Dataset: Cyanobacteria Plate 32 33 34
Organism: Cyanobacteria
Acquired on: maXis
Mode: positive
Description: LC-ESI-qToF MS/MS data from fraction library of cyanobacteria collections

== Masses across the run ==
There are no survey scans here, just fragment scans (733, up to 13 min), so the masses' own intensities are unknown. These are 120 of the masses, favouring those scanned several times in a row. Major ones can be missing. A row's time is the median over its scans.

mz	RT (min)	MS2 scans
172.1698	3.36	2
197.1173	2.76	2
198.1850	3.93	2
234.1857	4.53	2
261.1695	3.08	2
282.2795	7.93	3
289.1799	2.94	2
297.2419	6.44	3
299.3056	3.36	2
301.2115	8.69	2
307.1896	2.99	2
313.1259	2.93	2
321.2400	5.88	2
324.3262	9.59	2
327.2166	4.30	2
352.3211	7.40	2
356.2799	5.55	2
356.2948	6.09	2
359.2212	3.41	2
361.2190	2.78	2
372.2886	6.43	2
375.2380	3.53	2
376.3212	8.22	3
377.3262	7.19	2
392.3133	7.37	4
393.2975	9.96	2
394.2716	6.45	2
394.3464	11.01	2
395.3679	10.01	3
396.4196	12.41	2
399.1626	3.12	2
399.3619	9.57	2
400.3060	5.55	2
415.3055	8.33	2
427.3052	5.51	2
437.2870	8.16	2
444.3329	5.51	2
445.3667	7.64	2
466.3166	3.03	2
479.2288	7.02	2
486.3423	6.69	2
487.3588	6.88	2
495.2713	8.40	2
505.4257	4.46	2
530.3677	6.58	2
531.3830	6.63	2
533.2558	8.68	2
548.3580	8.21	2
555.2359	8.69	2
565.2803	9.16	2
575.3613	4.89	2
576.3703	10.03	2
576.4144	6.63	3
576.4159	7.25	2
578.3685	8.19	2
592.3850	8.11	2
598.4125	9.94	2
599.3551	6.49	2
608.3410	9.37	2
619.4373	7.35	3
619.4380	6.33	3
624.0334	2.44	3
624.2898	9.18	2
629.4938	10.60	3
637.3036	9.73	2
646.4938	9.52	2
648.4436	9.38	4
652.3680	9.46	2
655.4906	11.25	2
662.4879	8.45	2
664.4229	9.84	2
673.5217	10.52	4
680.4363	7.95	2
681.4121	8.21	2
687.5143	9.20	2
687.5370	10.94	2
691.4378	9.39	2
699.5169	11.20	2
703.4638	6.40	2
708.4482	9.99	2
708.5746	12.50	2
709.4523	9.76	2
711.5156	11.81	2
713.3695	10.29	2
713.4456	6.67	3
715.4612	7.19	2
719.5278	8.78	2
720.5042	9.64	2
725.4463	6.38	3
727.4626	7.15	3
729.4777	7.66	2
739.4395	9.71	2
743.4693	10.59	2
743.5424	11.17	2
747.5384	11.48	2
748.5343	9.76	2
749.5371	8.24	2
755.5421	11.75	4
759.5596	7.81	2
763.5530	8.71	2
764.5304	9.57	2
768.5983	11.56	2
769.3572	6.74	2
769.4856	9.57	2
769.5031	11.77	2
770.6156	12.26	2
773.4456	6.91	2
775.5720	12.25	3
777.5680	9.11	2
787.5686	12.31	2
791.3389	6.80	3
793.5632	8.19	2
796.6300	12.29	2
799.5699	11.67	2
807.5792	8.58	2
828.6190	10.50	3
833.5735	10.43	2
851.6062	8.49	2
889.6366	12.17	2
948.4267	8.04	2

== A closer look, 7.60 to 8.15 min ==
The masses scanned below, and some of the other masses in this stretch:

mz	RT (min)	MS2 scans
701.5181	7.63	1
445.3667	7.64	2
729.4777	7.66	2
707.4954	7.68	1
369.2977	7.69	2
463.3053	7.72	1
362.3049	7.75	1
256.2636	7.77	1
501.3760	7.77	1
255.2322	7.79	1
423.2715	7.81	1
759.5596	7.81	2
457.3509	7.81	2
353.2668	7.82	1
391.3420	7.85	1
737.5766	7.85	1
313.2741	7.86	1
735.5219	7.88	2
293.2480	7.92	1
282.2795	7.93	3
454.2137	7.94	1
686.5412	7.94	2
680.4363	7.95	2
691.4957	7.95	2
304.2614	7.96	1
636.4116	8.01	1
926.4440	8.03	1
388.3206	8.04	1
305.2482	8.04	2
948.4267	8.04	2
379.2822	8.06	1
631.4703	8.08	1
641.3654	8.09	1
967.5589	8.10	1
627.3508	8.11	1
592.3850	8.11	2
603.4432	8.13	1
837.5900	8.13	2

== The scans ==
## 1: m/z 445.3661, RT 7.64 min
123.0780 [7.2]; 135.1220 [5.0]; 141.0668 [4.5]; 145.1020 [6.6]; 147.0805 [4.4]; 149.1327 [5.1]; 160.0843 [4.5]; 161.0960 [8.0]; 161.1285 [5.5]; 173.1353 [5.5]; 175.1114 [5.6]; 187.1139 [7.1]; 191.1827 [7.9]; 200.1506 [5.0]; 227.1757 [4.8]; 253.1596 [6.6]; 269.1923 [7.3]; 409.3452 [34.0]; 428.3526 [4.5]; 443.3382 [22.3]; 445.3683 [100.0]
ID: Ion formula C29H49O3+; adduct and structure open. A better scan would help confirm this.

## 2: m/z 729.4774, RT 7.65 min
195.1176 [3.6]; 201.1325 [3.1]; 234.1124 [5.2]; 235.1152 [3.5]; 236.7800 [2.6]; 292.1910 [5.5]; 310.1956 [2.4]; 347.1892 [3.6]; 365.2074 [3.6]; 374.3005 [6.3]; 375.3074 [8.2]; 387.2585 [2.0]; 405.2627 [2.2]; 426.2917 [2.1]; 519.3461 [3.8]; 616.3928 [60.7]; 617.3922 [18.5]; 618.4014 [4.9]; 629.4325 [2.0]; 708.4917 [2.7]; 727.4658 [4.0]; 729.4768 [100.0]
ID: Ion C38H66N4NaO8+, likely [M+Na]+ of C38H66N4O8; structure open. Class: Peptidomimetics.
Peak formulas, by exact mass:
195.1176 C15H15+
201.1325 C6H18N4NaO2+
234.1124 C13H16NO3+
235.1152 C9H16N4NaO2+
292.1910 C17H26NO3+
347.1892 C12H28N4NaO6+
375.3074 C20H40N4NaO+
729.4768 C38H66N4NaO8+ precursor

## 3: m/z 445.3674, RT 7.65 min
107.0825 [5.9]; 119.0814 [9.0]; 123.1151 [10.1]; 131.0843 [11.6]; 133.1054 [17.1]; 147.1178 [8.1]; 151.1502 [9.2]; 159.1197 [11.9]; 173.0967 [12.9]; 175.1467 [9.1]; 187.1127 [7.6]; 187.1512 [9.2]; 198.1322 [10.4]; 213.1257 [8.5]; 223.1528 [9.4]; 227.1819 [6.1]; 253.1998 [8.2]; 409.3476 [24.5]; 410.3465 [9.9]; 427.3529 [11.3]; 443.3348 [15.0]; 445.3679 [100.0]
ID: Ion formula C29H49O3+; adduct and structure open.

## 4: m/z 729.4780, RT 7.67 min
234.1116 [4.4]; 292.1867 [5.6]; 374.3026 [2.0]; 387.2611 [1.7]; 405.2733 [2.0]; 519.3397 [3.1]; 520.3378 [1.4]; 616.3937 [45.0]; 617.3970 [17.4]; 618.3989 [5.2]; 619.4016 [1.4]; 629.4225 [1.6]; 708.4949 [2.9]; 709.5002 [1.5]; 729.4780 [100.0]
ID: Ion C38H66N4NaO8+, likely [M+Na]+ of C38H66N4O8; structure open.
Peak formulas, by exact mass:
234.1116 C13H16NO3+
729.4780 C38H66N4NaO8+ precursor

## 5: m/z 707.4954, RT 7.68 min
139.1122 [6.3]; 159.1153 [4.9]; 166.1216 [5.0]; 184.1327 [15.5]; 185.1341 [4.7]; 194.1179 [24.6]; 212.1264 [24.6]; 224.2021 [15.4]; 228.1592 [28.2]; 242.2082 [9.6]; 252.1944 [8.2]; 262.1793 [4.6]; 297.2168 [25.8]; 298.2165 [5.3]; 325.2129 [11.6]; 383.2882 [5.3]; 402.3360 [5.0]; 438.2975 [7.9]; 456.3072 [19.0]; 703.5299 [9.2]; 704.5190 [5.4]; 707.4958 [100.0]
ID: Appears at about the same time as scan 2, and together they fit one molecule, C38H66N4O8, as [M+Na]+ there and [M+H]+ here. The ion is then C38H67N4O8+.
Structure candidates for C38H66N4O8 [M+H]+, most likely first:
CCCCCCC1OC(=O)C(C(C)C)N(C)C(=O)C2CCCN2C(=O)C(C(C)CC)OC(=O)C(C(C)C)N(C)C(=O)C(C(C)C)NC(=O)C1C (in silico): 11%
not listed: 89%
Peak formulas, by exact mass:
139.1122 C9H15O+
166.1216 C10H16NO+
184.1327 C10H18NO2+
194.1179 C11H16NO2+
212.1264 C9H16N4O2+•
224.2021 C14H26NO+
228.1592 C12H22NO3+
262.1793 C16H24NO2+
297.2168 C16H29N2O3+
298.2165 C20H28NO+
325.2129 C17H29N2O4+
402.3360 C26H44NO2+
438.2975 C23H40N3O5+
456.3072 C23H42N3O6+
707.4958 C38H67N4O8+ precursor

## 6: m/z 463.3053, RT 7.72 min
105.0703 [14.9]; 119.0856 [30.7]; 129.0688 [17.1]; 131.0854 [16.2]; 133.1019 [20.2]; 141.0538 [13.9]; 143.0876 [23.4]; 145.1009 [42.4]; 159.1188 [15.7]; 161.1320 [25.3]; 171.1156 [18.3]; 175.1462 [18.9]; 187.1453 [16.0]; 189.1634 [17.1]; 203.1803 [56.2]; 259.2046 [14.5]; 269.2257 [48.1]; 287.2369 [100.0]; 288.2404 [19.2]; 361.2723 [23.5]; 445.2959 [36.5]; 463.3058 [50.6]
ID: Ion formula probably C27H43O6+.
Peak formulas, by exact mass:
105.0703 C8H9+
119.0856 C9H11+
129.0688 C10H9+
131.0854 C10H11+
133.1019 C10H13+
141.0538 C7H9O3+
145.1009 C11H13+
161.1320 C12H17+
171.1156 C13H15+
189.1634 C14H21+
203.1803 C15H23+
259.2046 C18H27O+
269.2257 C20H29+ (C7H14O6 lost)
287.2369 C20H31O+ (C7H12O5 lost)
361.2723 C23H37O3+ (C4H6O3 lost)
445.2959 C27H41O5+ (H2O lost)
463.3058 C27H43O6+ precursor

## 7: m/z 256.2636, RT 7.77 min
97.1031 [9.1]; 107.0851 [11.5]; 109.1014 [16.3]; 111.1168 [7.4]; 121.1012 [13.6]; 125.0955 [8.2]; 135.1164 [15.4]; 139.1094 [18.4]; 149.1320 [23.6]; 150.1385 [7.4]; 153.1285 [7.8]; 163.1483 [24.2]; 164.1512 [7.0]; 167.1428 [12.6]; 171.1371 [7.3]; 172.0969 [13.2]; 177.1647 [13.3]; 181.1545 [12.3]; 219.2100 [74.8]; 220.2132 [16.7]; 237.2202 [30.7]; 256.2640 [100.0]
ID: Ion formula probably C16H34NO+. A better scan would help confirm this. Much of the strong signal is not assigned to this ion.

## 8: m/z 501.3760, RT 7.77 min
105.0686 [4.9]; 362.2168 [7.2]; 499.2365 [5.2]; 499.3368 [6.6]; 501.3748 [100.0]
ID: Ion formula C26H54NaO7+; adduct and structure open. This ion alone may not settle the call.

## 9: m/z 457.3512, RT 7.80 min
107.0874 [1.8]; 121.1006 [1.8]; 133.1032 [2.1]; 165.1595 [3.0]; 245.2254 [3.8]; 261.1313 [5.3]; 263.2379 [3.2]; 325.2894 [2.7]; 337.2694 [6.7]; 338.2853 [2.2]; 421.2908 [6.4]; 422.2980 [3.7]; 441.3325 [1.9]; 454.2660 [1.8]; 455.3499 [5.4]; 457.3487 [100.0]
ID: Ion formula C24H50NaO6+; adduct and structure open. This ion alone may not settle the call.

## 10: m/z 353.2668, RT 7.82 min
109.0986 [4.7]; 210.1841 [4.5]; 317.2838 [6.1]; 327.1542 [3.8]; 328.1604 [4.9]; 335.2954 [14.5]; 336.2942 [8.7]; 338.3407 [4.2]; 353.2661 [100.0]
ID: Ion formula probably C19H38NaO4+. A better scan would help confirm this.

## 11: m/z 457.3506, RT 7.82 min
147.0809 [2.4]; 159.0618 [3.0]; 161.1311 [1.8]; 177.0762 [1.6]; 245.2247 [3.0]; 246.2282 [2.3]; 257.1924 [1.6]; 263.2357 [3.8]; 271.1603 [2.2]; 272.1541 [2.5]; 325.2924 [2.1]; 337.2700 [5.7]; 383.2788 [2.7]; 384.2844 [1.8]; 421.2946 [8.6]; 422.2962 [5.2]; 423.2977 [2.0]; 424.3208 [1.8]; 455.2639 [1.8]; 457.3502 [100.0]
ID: Ion formula C24H50NaO6+; adduct and structure open. This ion alone may not settle the call.

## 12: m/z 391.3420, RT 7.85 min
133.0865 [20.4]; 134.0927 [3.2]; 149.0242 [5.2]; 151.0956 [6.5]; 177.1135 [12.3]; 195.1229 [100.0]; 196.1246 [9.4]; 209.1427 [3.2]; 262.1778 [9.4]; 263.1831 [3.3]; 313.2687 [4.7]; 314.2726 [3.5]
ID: Tentatively 2-[2-[2-(2-tetradecoxyethoxy)ethoxy]ethoxy]ethanol, CCCCCCCCCCCCCCOCCOCCOCCOCCO or a related isomer (C22H46O5, [M+H]+). Class: Organooxygen compounds.
Peak formulas, by exact mass:
151.0956 C6H15O4+
195.1229 C8H19O5+ (C14H28 lost)

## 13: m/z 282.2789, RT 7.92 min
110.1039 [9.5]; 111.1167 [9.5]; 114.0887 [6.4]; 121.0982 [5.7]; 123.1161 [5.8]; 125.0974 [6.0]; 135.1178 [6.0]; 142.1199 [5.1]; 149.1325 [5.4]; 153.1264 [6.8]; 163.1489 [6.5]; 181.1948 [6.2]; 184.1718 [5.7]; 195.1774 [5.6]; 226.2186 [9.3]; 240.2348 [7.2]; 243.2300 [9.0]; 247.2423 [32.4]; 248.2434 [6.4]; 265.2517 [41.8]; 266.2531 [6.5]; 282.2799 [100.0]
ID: Ion formula C18H36NO+; adduct and structure open.
Peak formulas, by exact mass:
111.1167 C8H15+ (C10H21NO lost)
123.1161 C9H15+ (C9H21NO lost)
135.1178 C10H15+
149.1325 C11H17+
153.1264 C10H17O+ (C8H19N lost)
181.1948 C13H25+ (C5H11NO lost)
247.2423 C18H31+ (H2O + NH3 lost)
265.2517 C18H33O+ (NH3 lost)
282.2799 C18H36NO+ precursor

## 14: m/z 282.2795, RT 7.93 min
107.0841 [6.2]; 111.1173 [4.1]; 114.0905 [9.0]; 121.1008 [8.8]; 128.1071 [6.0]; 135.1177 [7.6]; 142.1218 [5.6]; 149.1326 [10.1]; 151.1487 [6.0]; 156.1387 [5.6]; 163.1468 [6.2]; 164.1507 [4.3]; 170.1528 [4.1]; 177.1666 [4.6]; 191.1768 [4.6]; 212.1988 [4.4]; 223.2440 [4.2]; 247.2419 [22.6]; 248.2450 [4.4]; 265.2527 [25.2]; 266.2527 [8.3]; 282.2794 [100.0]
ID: Tentatively the lipid FA 18:1 amide (C18H35NO, [M+H]+).
Peak formulas, by exact mass:
111.1173 C8H15+ (C10H21NO lost)
114.0905 C6H12NO+ (C12H24 lost)
121.1008 C9H13+
128.1071 C7H14NO+ (C11H22 lost)
135.1177 C10H15+
142.1218 C8H16NO+ (C10H20 lost)
149.1326 C11H17+
151.1487 C11H19+ (C7H17NO lost)
156.1387 C9H18NO+ (C9H18 lost)
170.1528 C10H20NO+ (C8H16 lost)
247.2419 C18H31+ (H2O + NH3 lost)
265.2527 C18H33O+ (NH3 lost)
282.2794 C18H36NO+ precursor

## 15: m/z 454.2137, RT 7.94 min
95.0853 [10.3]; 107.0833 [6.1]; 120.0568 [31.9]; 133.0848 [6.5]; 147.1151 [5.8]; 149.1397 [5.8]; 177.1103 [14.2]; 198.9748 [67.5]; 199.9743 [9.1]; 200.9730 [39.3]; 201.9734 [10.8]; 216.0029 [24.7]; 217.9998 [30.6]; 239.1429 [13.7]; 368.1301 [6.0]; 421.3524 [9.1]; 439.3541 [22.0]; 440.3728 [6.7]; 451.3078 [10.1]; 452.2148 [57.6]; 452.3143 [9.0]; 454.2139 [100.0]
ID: Small ions: 149.1397 C5H17N4O+, 95.0853 C7H11+.

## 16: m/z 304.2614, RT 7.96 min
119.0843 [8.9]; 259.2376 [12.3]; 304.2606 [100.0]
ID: Appears at about the same time as scan 14, and together they fit one molecule, C18H35NO, as [M+H]+ there and [M+Na]+ here. So this ion is probably C18H35NNaO+.

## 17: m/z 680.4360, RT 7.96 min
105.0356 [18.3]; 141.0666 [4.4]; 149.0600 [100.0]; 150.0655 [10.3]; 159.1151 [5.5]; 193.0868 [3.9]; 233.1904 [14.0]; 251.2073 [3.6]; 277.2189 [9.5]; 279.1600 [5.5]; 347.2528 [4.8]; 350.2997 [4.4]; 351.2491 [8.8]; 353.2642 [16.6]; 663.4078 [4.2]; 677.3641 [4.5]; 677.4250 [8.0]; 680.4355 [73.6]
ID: Ion formula probably C37H62NO10+. This ion alone may not settle the call.
Peak formulas, by exact mass:
149.0600 C9H9O2+
233.1904 C16H25O+
279.1600 C16H23O4+
663.4078 C37H59O10+ (NH3 lost)
680.4355 C37H62NO10+ precursor

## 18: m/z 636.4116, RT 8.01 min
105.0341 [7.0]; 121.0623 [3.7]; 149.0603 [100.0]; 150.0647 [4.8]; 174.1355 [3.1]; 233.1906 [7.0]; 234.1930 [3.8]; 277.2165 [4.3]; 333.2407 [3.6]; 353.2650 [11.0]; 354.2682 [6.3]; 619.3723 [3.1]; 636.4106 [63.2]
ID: Ion C35H58NO9+, likely [M+NH4]+ of C35H54O9; structure open.
Structure candidates for C35H54O9 [M+NH4]+, most likely first:
CC(C)(C)CC(C)(C)c1ccc(OCCOCCOCCOCCOCCOCCOCCOC(=O)c2ccccc2)cc1 (in silico): 17%
CCCCCCCCc1ccc(OCCOCCOCCOCCOCCOCCOCCOC(=O)c2ccccc2)cc1: 4%
not listed: 79%
Peak formulas, by exact mass:
105.0341 C7H5O+
149.0603 C9H9O2+
233.1906 C16H25O+
277.2165 C18H29O2+
636.4106 C35H58NO9+ precursor

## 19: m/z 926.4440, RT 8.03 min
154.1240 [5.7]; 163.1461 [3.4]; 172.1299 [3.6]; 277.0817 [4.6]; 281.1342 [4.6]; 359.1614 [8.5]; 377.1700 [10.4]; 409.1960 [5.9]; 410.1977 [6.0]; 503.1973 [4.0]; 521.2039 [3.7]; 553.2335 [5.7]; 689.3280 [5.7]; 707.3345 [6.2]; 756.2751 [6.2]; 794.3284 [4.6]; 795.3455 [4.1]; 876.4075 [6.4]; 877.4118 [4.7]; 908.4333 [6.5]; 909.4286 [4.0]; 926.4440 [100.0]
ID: Likely Hoiamide A, CCCC(C)C(O)C(C)C1OC(=O)C(C(C)O)NC(=O)C(C(C)C)OC(=O)C(C)C(O)C(C(C)CC)NC(=O)C2(C)CSC(=N2)C2(C)CSC(=N2)c2csc(n2)CC(OC)C1C or a close isomer (C44H71N5O10S3, [M+H]+).
Structure candidates for C44H71N5O10S3 [M+H]+, most likely first:
Hoiamide A, CCCC(C)C(O)C(C)C1OC(=O)C(C(C)O)NC(=O)C(C(C)C)OC(=O)C(C)C(O)C(C(C)CC)NC(=O)C2(C)CSC(=N2)C2(C)CSC(=N2)c2csc(n2)CC(OC)C1C: 43%
not listed: 57%
Peak formulas, by exact mass:
756.2751 C33H50N5O9S3+ (C11H22O lost)
795.3455 C38H59N4O8S3+ (C6H13NO2 lost)
876.4075 C43H66N5O8S3+
877.4118 C43H67N5O8S3+•
908.4333 C44H70N5O9S3+ (H2O lost)
926.4440 C44H72N5O10S3+ precursor

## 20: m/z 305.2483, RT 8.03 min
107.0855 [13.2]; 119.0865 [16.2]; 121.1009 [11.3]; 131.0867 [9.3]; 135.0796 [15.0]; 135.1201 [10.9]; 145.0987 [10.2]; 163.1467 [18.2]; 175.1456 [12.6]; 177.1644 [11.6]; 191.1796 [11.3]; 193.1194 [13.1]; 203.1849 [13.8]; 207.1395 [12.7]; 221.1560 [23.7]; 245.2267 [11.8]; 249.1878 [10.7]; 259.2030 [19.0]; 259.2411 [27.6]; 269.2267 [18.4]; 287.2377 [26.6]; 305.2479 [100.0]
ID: Ion formula C20H33O2+; adduct and structure open.
Peak formulas, by exact mass:
107.0855 C8H11+ (C12H22O2 lost)
119.0865 C9H11+ (C11H22O2 lost)
121.1009 C9H13+ (C11H20O2 lost)
135.0796 C9H11O+ (C11H22O lost)
177.1644 C13H21+ (C7H12O2 lost)
191.1796 C14H23+ (C6H10O2 lost)
245.2267 C18H29+ (C2H4O2 lost)
259.2411 C19H31+ (CH2O2 lost)
269.2267 C20H29+ (2 H2O lost)
287.2377 C20H31O+ (H2O lost)
305.2479 C20H33O2+ precursor

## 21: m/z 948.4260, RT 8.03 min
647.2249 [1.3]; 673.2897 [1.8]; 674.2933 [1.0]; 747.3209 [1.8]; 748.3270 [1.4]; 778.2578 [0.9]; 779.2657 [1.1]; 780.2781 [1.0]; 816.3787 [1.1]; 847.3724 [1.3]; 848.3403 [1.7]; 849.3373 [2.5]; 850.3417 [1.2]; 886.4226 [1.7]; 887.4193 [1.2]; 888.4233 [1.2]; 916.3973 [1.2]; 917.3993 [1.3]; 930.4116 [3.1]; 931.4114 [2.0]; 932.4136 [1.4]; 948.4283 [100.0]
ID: Elutes with scan 19, and the two masses fit one molecule, C44H71N5O10S3, as [M+H]+ there and [M+Na]+ here. Tentatively Hoiamide A, CCCC(C)C(O)C(C)C1OC(=O)C(C(C)O)NC(=O)C(C(C)C)OC(=O)C(C)C(O)C(C(C)CC)NC(=O)C2(C)CSC(=N2)C2(C)CSC(=N2)c2csc(n2)CC(OC)C1C or a related isomer (C44H71N5O10S3, [M+Na]+). This ion alone may not settle the call.
Peak formulas, by exact mass:
778.2578 C33H49N5NaO9S3+ (C11H22O lost)
886.4226 C43H69N5NaO7S3+ (CH2O3 lost)
916.3973 C43H67N5NaO9S3+ (CH4O lost)
930.4116 C44H69N5NaO9S3+ (H2O lost)
948.4283 C44H71N5NaO10S3+ precursor

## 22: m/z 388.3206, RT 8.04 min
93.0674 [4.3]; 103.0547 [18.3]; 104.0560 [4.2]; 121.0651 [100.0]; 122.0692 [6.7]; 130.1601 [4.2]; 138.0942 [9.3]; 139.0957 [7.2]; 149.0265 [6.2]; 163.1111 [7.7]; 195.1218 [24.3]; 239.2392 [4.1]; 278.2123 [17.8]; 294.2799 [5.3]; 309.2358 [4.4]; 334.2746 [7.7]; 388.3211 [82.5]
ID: Tentatively the lipid FA 17:1 amide of tyramine (C25H41NO2, [M+H]+).
Peak formulas, by exact mass:
103.0547 C8H7+
121.0651 C8H9O+
163.1111 C11H15O+
278.2123 C17H28NO2+ (C8H14 lost)
294.2799 C19H36NO+ (C6H6O lost)
334.2746 C21H36NO2+ (C4H6 lost)
388.3211 C25H42NO2+ precursor

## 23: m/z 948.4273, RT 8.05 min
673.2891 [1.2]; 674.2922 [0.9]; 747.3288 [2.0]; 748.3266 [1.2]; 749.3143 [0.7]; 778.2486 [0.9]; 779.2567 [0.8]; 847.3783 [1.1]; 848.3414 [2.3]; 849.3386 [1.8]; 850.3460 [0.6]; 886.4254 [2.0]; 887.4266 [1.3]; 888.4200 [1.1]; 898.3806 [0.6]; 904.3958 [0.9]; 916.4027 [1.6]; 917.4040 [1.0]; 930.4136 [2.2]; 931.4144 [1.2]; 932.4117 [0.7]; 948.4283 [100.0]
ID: Appears at about the same time as scan 19, and the two masses fit one molecule, C44H71N5O10S3, as [M+H]+ there and [M+Na]+ here. Tentatively Hoiamide A, CCCC(C)C(O)C(C)C1OC(=O)C(C(C)O)NC(=O)C(C(C)C)OC(=O)C(C)C(O)C(C(C)CC)NC(=O)C2(C)CSC(=N2)C2(C)CSC(=N2)c2csc(n2)CC(OC)C1C or a related isomer (C44H71N5O10S3, [M+Na]+). This ion alone may not settle the call.
Peak formulas, by exact mass:
778.2486 C34H49N3NaO10S3+ (C10H22N2 lost)
779.2567 C34H50N3NaO10S3+•
916.4027 C43H67N5NaO9S3+ (CH4O lost)
917.4040 C43H68N5NaO9S3+•
930.4136 C44H69N5NaO9S3+ (H2O lost)
932.4117 C44H69N4NaO10S3+•
948.4283 C44H71N5NaO10S3+ precursor

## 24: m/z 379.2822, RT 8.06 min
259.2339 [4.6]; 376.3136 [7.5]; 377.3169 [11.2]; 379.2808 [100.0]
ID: Ion formula C21H40NaO4+; adduct and structure open. This ion alone may not settle the call.

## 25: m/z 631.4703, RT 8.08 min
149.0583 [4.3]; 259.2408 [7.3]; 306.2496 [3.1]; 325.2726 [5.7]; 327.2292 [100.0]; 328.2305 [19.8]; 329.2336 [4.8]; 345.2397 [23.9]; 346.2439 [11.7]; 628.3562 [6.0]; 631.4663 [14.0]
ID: Ion formula probably C40H64NaO4+.
Peak formulas, by exact mass:
149.0583 C7H10NaO2+
327.2292 C20H32NaO2+
345.2397 C20H34NaO3+
631.4663 C40H64NaO4+ precursor

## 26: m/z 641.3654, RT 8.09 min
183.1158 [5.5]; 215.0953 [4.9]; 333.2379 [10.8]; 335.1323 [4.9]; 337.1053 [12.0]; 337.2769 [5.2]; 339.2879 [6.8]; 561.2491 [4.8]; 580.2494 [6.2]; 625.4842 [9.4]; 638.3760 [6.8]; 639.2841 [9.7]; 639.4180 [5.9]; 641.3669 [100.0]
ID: Ion formula probably C35H54NaO9+. This ion alone may not settle the call.

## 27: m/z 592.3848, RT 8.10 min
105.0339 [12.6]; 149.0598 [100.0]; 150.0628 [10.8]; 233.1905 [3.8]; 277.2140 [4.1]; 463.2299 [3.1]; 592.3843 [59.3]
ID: Ion C33H54NO8+, likely [M+NH4]+ of C33H50O8; structure open.
Structure candidates for C33H50O8 [M+NH4]+, most likely first:
CCCCCCCCc1ccc(OCCOCCOCCOCCOCCOCCOC(=O)c2ccccc2)cc1: 16%
CC(C)(C)CC(C)(C)c1ccc(OCCOCCOCCOCCOCCOCCOC(=O)c2ccccc2)cc1 (in silico): 15%
not listed: 69%
Peak formulas, by exact mass:
105.0339 C7H5O+
149.0598 C9H9O2+
592.3843 C33H54NO8+ precursor

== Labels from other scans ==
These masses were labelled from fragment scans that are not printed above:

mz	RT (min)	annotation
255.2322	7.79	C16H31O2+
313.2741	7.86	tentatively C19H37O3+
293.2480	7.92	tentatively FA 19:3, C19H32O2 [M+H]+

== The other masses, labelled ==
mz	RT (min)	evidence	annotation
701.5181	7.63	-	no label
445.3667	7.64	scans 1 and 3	probably C29H49O3+
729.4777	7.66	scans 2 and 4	probably C38H66N4O8 [M+Na]+
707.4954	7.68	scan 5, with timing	probably [M+H]+ of the molecule that gives 729.4777 (C38H66N4O8)
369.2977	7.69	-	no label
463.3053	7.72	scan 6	tentatively C27H43O6+
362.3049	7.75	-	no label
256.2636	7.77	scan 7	tentatively C16H34NO+ (the spectrum may be mixed)
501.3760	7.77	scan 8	probably C26H54NaO7+
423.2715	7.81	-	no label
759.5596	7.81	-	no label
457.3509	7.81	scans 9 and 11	probably C24H50NaO6+
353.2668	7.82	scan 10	tentatively C19H38NaO4+
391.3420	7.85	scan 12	tentatively 2-[2-[2-(2-tetradecoxyethoxy)ethoxy]ethoxy]ethanol or an isomer, C22H46O5 [M+H]+, usually a lab contaminant
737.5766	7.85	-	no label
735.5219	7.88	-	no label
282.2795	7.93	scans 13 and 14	tentatively FA 18:1 amide, C18H35NO [M+H]+, usually a lab contaminant
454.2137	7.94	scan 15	no label
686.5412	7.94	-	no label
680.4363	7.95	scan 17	tentatively C37H62NO10+, in a PEG-type series, so probably a contaminant
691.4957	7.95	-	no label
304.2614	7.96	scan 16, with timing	probably [M+Na]+ of the molecule that gives 282.2795 (tentatively FA 18:1 amide), usually a lab contaminant
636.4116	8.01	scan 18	probably C35H54O9 [M+NH4]+, in a PEG-type series, so probably a contaminant
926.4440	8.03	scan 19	likely Hoiamide A or an isomer, C44H71N5O10S3 [M+H]+
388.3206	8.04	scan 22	tentatively FA 17:1 amide of tyramine, C25H41NO2 [M+H]+
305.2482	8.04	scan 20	C20H33O2+
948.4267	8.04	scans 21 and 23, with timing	probably [M+Na]+ of the molecule that gives 926.4440 (likely Hoiamide A or an isomer)
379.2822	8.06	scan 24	probably C21H40NaO4+
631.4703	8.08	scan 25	tentatively C40H64NaO4+
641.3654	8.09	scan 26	tentatively C35H54NaO9+
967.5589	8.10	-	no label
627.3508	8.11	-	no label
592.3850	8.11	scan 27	probably C33H50O8 [M+NH4]+, in a PEG-type series, so probably a contaminant
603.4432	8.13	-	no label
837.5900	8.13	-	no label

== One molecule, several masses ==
- At 7.66 min, 2 masses probably come from one molecule, C38H66N4O8: 729.4777 [M+Na]+ and 707.4954 [M+H]+.
- At 7.93 min, 2 masses probably come from one molecule, tentatively FA 18:1 amide (C18H35NO), usually a lab contaminant: 282.2795 [M+H]+ and 304.2614 [M+Na]+.
- At 8.03 min, 2 masses probably come from one molecule, likely Hoiamide A or an isomer (C44H71N5O10S3): 926.4440 [M+H]+ and 948.4267 [M+Na]+.